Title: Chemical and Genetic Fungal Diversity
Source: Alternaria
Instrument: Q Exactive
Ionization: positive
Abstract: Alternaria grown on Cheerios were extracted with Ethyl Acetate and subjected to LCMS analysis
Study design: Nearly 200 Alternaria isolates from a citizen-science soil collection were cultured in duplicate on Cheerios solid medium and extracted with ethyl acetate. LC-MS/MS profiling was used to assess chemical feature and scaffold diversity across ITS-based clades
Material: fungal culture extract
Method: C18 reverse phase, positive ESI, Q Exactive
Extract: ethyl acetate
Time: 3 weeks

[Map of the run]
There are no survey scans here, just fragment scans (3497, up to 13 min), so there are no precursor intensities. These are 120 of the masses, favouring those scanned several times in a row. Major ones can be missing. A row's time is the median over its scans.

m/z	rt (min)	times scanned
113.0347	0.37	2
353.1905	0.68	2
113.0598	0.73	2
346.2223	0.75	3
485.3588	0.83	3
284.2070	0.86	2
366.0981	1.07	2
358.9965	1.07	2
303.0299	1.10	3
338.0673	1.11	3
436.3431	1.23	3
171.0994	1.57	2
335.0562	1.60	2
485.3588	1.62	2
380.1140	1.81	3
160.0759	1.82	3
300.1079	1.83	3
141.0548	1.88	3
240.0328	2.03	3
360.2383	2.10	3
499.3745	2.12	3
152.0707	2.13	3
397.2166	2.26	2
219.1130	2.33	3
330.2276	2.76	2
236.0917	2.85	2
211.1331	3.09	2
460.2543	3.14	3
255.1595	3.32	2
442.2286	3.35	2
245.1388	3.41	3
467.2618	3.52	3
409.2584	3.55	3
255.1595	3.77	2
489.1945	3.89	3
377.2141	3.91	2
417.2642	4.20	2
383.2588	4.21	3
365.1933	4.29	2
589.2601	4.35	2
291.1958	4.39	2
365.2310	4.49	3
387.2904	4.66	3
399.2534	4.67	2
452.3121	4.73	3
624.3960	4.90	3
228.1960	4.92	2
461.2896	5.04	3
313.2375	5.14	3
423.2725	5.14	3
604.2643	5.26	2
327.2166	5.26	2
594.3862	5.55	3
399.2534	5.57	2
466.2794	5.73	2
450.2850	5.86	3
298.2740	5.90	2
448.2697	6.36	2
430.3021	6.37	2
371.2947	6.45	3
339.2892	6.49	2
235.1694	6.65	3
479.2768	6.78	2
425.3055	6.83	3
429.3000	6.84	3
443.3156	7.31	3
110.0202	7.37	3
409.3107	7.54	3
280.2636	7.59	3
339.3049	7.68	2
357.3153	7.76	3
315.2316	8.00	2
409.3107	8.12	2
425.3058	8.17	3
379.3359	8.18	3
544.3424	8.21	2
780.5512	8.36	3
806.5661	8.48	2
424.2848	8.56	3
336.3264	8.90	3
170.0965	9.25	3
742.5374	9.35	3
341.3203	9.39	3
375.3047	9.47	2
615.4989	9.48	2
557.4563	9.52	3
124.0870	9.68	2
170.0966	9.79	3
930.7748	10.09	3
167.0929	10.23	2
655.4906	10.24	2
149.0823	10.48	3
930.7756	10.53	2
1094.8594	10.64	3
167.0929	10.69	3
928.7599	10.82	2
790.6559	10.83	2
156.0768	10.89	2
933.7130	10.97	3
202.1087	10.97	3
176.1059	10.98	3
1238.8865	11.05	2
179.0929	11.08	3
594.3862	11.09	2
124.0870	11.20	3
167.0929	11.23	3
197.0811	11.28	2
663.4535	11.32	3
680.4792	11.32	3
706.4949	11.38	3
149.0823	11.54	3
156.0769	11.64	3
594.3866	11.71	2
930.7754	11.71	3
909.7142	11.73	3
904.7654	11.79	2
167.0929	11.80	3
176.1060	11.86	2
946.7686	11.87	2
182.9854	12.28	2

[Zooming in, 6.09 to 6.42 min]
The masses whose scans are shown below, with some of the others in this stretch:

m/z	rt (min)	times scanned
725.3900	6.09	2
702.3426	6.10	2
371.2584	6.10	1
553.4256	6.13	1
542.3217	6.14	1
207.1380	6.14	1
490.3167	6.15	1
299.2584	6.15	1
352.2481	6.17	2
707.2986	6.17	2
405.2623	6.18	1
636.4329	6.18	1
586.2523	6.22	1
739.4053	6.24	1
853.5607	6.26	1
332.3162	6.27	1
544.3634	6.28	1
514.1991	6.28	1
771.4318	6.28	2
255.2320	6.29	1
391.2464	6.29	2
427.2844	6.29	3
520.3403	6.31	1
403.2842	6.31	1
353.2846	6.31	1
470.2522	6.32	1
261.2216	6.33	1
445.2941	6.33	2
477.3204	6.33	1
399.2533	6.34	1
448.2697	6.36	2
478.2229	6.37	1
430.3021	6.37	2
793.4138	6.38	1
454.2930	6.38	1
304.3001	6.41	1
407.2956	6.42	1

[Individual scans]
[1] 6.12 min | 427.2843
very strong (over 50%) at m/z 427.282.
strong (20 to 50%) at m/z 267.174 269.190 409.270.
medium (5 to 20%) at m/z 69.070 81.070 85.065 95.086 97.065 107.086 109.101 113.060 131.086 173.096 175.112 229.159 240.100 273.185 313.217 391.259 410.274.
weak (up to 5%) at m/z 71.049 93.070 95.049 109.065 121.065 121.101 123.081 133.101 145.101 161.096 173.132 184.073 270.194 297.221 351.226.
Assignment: Low-mass fragments fit 173.132 C13H17+, 145.101 C11H13+, 131.086 C10H11+, 123.081 C8H11O+, 121.065 C8H9O+, 113.060 C6H9O2+, 109.101 C8H13+, 109.065 C7H9O+, 107.086 C8H11+, 97.065 C6H9O+, 95.086 C7H11+, 95.049 C6H7O+, 93.070 C7H9+, 85.065 C5H9O+, 81.070 C6H9+, 71.049 C4H7O+, 69.070 C5H9+.

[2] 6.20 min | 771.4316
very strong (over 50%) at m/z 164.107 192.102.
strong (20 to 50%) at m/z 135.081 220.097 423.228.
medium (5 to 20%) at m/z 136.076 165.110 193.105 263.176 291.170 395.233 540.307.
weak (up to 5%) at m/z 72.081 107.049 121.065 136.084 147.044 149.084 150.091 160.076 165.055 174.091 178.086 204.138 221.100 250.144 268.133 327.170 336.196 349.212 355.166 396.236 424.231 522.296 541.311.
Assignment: Low-mass fragments fit 164.107 C10H14NO+, 136.076 C8H10NO+, 135.081 C9H11O+.

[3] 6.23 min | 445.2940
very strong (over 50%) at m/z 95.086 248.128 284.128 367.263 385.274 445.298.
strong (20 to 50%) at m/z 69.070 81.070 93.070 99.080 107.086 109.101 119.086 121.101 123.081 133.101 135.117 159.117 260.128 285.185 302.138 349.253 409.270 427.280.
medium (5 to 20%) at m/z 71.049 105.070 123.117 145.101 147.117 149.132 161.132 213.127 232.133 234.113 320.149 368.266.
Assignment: Likely formula C27H40O5 ([M+H]+, ion C27H41O5+). A better scan would help confirm this. Estimated probability 0.71.
Assigned peaks: 69.070 C5H9+ | 71.049 C4H7O+ | 81.070 C6H9+ | 93.070 C7H9+ | 95.086 C7H11+ | 99.080 C6H11O+ | 105.070 C8H9+ | 107.086 C8H11+ | 109.101 C8H13+ | 119.086 C9H11+ | 123.081 C8H11O+ | 135.117 C10H15+ | 145.101 C11H13+ | 147.117 C11H15+ | 149.132 C11H17+ | 159.117 C12H15+ | 161.132 C12H17+ | 213.127 C15H17O+ | 285.185 C19H25O2+ | 349.253 C25H33O+ | 367.263 C25H35O2+ (loss of C2H6O3) | 385.274 C25H37O3+ (loss of C2H4O2) | 445.298 precursor

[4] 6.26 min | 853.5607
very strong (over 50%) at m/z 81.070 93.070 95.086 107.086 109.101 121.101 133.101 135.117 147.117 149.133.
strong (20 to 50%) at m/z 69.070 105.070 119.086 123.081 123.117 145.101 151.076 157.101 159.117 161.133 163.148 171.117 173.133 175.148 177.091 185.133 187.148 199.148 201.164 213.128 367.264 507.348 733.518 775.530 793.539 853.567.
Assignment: Tentative composition C54H77O8+. This ion alone may not settle the call. Estimated probability 0.78.
Assigned peaks: 69.070 C5H9+ | 81.070 C6H9+ | 93.070 C7H9+ | 95.086 C7H11+ | 105.070 C8H9+ | 107.086 C8H11+ | 109.101 C8H13+ | 119.086 C9H11+ | 123.081 C8H11O+ | 135.117 C10H15+ | 145.101 C11H13+ | 147.117 C11H15+ | 149.133 C11H17+ | 151.076 C9H11O2+ | 157.101 C12H13+ | 159.117 C12H15+ | 161.133 C12H17+ | 163.148 C12H19+ | 171.117 C13H15+ | 173.133 C13H17+ | 175.148 C13H19+ | 177.091 C11H13O2+ | 185.133 C14H17+ | 187.148 C14H19+ | 199.148 C15H19+ | 201.164 C15H21+ | 213.128 C15H17O+ | 367.264 C25H35O2+ | 507.348 C33H47O4+ | 733.518 C50H69O4+ | 775.530 C52H71O5+ (loss of C2H6O3) | 793.539 C52H73O6+ (loss of C2H4O2) | 853.567 precursor

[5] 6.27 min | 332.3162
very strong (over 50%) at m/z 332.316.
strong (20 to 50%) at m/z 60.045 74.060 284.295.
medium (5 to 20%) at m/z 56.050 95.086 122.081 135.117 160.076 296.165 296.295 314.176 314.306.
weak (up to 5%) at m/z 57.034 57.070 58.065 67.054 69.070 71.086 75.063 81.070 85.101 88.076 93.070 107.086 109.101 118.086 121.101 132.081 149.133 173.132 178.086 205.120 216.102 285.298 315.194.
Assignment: Likely formula C19H41NO3 ([M+H]+, ion C19H42NO3+). Estimated probability 0.84.
Assigned peaks: 56.050 C3H6N+ | 57.070 C4H9+ | 58.065 C3H8N+ | 60.045 C2H6NO+ | 67.054 C5H7+ | 69.070 C5H9+ | 71.086 C5H11+ | 74.060 C3H8NO+ | 81.070 C6H9+ | 85.101 C6H13+ | 88.076 C4H10NO+ | 93.070 C7H9+ | 95.086 C7H11+ | 107.086 C8H11+ | 109.101 C8H13+ | 118.086 C5H12NO2+ | 122.081 C4H12NO3+ | 135.117 C10H15+ | 149.133 C11H17+ | 284.295 C18H38NO+ (loss of CH4O2) | 296.295 C19H38NO+ (loss of 2 H2O) | 314.306 C19H40NO2+ (loss of H2O) | 332.316 precursor

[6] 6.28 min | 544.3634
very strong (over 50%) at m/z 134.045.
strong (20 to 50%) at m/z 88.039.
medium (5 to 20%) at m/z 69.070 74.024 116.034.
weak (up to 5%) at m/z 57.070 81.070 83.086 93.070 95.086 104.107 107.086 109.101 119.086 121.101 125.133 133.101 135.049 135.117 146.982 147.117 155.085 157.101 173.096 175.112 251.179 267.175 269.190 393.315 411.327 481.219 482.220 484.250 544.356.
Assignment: Tentative composition C32H50NO6+. A better scan would help confirm this. Estimated probability 0.81.
Assigned peaks: 69.070 C5H9+ | 74.024 C2H4NO2+ | 83.086 C6H11+ | 88.039 C3H6NO2+ | 116.034 C4H6NO3+ | 134.045 C4H8NO4+

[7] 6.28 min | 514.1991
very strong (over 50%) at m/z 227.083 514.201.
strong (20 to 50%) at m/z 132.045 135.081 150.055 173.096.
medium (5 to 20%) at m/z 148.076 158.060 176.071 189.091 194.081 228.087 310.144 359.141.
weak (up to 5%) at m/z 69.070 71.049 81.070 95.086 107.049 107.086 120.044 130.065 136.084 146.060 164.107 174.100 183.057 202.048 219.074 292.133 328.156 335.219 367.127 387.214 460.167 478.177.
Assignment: Candidate ion formulas, none certain: C27H33NO7P+ 0.44. Low-mass fragments fit 135.081 C9H11O+.

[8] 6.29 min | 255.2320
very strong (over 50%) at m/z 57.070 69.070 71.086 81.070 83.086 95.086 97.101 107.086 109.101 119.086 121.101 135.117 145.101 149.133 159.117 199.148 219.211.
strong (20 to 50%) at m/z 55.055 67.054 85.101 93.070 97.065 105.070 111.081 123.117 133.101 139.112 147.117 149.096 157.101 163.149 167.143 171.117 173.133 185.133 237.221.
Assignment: The ion is C16H31O2+. Estimated probability 1.00. Class: Fatty Acyls.
Assigned peaks: 55.055 C4H7+ | 57.070 C4H9+ | 67.054 C5H7+ | 69.070 C5H9+ | 71.086 C5H11+ | 81.070 C6H9+ | 83.086 C6H11+ | 85.101 C6H13+ | 93.070 C7H9+ | 95.086 C7H11+ | 97.065 C6H9O+ | 97.101 C7H13+ | 105.070 C8H9+ | 107.086 C8H11+ | 109.101 C8H13+ | 111.081 C7H11O+ | 119.086 C9H11+ | 135.117 C10H15+ | 139.112 C9H15O+ | 167.143 C11H19O+ (loss of C5H12O) | 219.211 C16H27+ (loss of 2 H2O) | 237.221 C16H29O+ (loss of H2O)

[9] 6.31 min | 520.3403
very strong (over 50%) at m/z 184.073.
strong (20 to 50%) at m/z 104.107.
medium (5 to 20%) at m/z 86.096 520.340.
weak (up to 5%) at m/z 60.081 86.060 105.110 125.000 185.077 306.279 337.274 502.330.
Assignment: Fragments are those of a lysophosphatidylcholine. Mass fits LPC 18:2, C26H50NO7P, as [M+H]+.
Assigned peaks: 86.096 C5H12N+ | 104.107 C5H14NO+ | 125.000 C2H6O4P+ | 184.073 C5H15NO4P+ | 520.340 precursor

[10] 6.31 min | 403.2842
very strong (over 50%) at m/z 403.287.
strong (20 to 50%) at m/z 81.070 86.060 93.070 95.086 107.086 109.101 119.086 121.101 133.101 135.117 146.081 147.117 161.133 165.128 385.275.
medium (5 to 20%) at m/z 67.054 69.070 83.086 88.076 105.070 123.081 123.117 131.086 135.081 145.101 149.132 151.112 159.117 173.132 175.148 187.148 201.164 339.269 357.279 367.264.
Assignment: The ion is C25H39O4+. Estimated probability 1.00.
Assigned peaks: 67.054 C5H7+ | 69.070 C5H9+ | 81.070 C6H9+ | 83.086 C6H11+ | 93.070 C7H9+ | 95.086 C7H11+ | 105.070 C8H9+ | 107.086 C8H11+ | 109.101 C8H13+ | 119.086 C9H11+ | 123.081 C8H11O+ | 131.086 C10H11+ | 135.081 C9H11O+ | 135.117 C10H15+ | 145.101 C11H13+ | 147.117 C11H15+ | 149.132 C11H17+ | 151.112 C10H15O+ | 159.117 C12H15+ | 161.133 C12H17+ | 165.128 C11H17O+ | 173.132 C13H17+ | 175.148 C13H19+ | 187.148 C14H19+ | 201.164 C15H21+ | 339.269 C24H35O+ (loss of CH2O2 + H2O) | 357.279 C24H37O2+ (loss of CH2O2) | 367.264 C25H35O2+ (loss of 2 H2O) | 385.275 C25H37O3+ (loss of H2O) | 403.287 precursor
Structure candidates for C25H38O4 [M+H]+, most likely first: terpestacin, CC1=CCC2(C)C(=O)C(O)=C(C(C)CO)C2CC=C(C)C(O)CCC(C)=CCC1 (48%) | something else (52%)

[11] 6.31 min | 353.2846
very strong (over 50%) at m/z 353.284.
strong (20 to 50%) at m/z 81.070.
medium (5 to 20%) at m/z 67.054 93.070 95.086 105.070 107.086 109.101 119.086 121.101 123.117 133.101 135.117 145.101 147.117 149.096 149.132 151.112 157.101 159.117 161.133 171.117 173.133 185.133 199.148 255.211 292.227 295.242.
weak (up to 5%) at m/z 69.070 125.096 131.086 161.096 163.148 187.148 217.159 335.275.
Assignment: Tentative composition C25H37O+. This ion alone may not settle the call. Estimated probability 0.89.
Assigned peaks: 67.054 C5H7+ | 69.070 C5H9+ | 81.070 C6H9+ | 93.070 C7H9+ | 95.086 C7H11+ | 105.070 C8H9+ | 107.086 C8H11+ | 109.101 C8H13+ | 119.086 C9H11+ | 125.096 C8H13O+ | 131.086 C10H11+ | 135.117 C10H15+ | 145.101 C11H13+ | 147.117 C11H15+ | 149.096 C10H13O+ | 149.132 C11H17+ | 151.112 C10H15O+ | 157.101 C12H13+ | 159.117 C12H15+ | 161.096 C11H13O+ | 161.133 C12H17+ | 163.148 C12H19+ | 171.117 C13H15+ | 173.133 C13H17+ | 185.133 C14H17+ | 187.148 C14H19+ | 199.148 C15H19+ | 217.159 C15H21O+ | 255.211 C19H27+ (loss of C6H10O) | 295.242 C22H31+ (loss of C3H6O) | 353.284 precursor

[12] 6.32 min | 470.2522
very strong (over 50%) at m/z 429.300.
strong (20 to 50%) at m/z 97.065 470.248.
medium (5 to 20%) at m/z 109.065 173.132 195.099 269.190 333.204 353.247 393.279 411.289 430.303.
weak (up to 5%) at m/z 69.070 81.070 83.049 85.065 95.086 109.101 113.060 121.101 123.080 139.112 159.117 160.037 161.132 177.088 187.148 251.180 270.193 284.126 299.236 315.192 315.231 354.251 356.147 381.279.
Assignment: Low-mass fragments fit 173.132 C13H17+, 109.065 C7H9O+, 97.065 C6H9O+.

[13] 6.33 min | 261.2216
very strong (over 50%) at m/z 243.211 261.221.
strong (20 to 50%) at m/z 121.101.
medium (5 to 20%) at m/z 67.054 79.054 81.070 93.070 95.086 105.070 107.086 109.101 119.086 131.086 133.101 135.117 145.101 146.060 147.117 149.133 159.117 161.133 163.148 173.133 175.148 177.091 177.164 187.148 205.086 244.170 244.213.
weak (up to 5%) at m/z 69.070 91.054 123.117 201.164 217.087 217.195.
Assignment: The ion is C18H29O+. Estimated probability 1.00.
Assigned peaks: 67.054 C5H7+ | 69.070 C5H9+ | 79.054 C6H7+ | 81.070 C6H9+ | 91.054 C7H7+ | 93.070 C7H9+ | 95.086 C7H11+ | 105.070 C8H9+ | 107.086 C8H11+ | 109.101 C8H13+ | 119.086 C9H11+ | 131.086 C10H11+ | 135.117 C10H15+ | 145.101 C11H13+ | 147.117 C11H15+ | 149.133 C11H17+ | 159.117 C12H15+ | 161.133 C12H17+ | 163.148 C12H19+ (loss of C6H10O) | 173.133 C13H17+ (loss of C5H12O) | 175.148 C13H19+ (loss of C5H10O) | 177.164 C13H21+ (loss of C5H8O) | 187.148 C14H19+ (loss of C4H10O) | 201.164 C15H21+ (loss of C3H8O) | 217.195 C16H25+ (loss of C2H4O) | 243.211 C18H27+ (loss of H2O) | 261.221 precursor

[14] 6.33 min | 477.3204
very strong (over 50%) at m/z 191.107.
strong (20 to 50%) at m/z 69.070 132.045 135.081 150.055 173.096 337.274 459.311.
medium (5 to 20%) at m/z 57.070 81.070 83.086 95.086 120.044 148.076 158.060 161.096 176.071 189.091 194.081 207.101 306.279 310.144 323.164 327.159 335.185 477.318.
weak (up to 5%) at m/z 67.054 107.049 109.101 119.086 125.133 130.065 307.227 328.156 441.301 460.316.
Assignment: Candidate ion formulas, none certain: C27H42N4NaO2+ 0.11. Losses from the precursor: H2O to 459.311. Low-mass fragments fit 135.081 C9H11O+, 95.086 C7H11+, 83.086 C6H11+, 81.070 C6H9+, 69.070 C5H9+, 57.070 C4H9+.

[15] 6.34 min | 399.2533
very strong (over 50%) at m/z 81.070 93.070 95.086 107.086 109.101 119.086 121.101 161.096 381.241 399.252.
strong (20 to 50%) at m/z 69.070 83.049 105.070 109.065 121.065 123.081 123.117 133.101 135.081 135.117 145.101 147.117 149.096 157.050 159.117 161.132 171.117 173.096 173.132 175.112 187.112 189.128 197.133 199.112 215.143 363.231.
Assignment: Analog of terpestacin (CC1=CCC2(C)C(=O)C(=O)C(=C(C)CO)C2CCC(C)C(O)CCC(C)=CCC1); mass difference -4.0313, -H4. That gives C25H34O4 ([M+H]+). The formula is firmer than the structure.
Assigned peaks: 81.070 C6H9+ | 93.070 C7H9+ | 95.086 C7H11+ | 105.070 C8H9+ | 107.086 C8H11+ | 109.101 C8H13+ | 119.086 C9H11+ | 121.065 C8H9O+ | 123.081 C8H11O+ | 135.081 C9H11O+ | 135.117 C10H15+ | 145.101 C11H13+ | 147.117 C11H15+ | 149.096 C10H13O+ | 159.117 C12H15+ | 161.096 C11H13O+ | 161.132 C12H17+ | 171.117 C13H15+ | 173.096 C12H13O+ | 173.132 C13H17+ | 175.112 C12H15O+ | 187.112 C13H15O+ | 189.128 C13H17O+ | 199.112 C14H15O+ | 363.231 C25H31O2+ (loss of 2 H2O) | 399.252 precursor

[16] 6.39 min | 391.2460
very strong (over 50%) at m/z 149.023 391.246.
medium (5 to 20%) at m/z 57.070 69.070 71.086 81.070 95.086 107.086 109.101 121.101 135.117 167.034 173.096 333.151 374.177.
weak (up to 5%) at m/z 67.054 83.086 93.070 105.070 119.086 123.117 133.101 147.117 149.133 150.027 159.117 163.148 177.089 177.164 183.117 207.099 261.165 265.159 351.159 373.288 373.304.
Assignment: Tentative composition C21H36NaO5+. Estimated probability 0.59.
Assigned peaks: 57.070 C4H9+ | 69.070 C5H9+ | 71.086 C5H11+ | 81.070 C6H9+ | 83.086 C6H11+ | 93.070 C7H9+ | 95.086 C7H11+ | 107.086 C8H11+ | 109.101 C8H13+ | 135.117 C10H15+ | 149.023 C8H5O3+ | 167.034 C8H7O4+ | 173.096 C12H13O+ | 391.246 precursor

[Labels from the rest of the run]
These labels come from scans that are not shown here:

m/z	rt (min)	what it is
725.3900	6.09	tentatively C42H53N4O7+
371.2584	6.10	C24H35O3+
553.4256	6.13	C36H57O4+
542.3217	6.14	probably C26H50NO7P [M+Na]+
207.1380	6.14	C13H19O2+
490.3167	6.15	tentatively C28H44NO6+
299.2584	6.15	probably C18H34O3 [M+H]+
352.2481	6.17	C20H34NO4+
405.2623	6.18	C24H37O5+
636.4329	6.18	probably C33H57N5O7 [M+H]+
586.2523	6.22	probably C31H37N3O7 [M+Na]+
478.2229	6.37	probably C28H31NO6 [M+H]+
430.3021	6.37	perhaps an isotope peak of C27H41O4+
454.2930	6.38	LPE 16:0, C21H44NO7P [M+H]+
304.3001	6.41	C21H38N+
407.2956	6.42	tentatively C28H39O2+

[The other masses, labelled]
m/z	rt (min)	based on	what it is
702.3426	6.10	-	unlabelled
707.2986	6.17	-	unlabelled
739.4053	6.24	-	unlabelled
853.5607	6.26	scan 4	tentatively C54H77O8+
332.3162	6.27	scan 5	probably C19H41NO3 [M+H]+
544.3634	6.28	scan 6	tentatively C32H50NO6+
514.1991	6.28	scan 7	unlabelled
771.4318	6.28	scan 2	unlabelled
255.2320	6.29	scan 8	C16H31O2+
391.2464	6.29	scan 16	tentatively C21H36NaO5+
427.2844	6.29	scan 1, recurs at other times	unlabelled (perhaps background, or a peak's tail)
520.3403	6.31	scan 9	LPC 18:2, C26H50NO7P [M+H]+
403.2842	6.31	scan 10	C25H39O4+
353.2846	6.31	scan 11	tentatively C25H37O+
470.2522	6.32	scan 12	unlabelled
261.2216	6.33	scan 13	C18H29O+
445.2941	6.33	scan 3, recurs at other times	probably C27H40O5 [M+H]+ (perhaps background, or a peak's tail)
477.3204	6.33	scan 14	unlabelled
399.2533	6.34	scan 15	probably C25H34O4 [M+H]+
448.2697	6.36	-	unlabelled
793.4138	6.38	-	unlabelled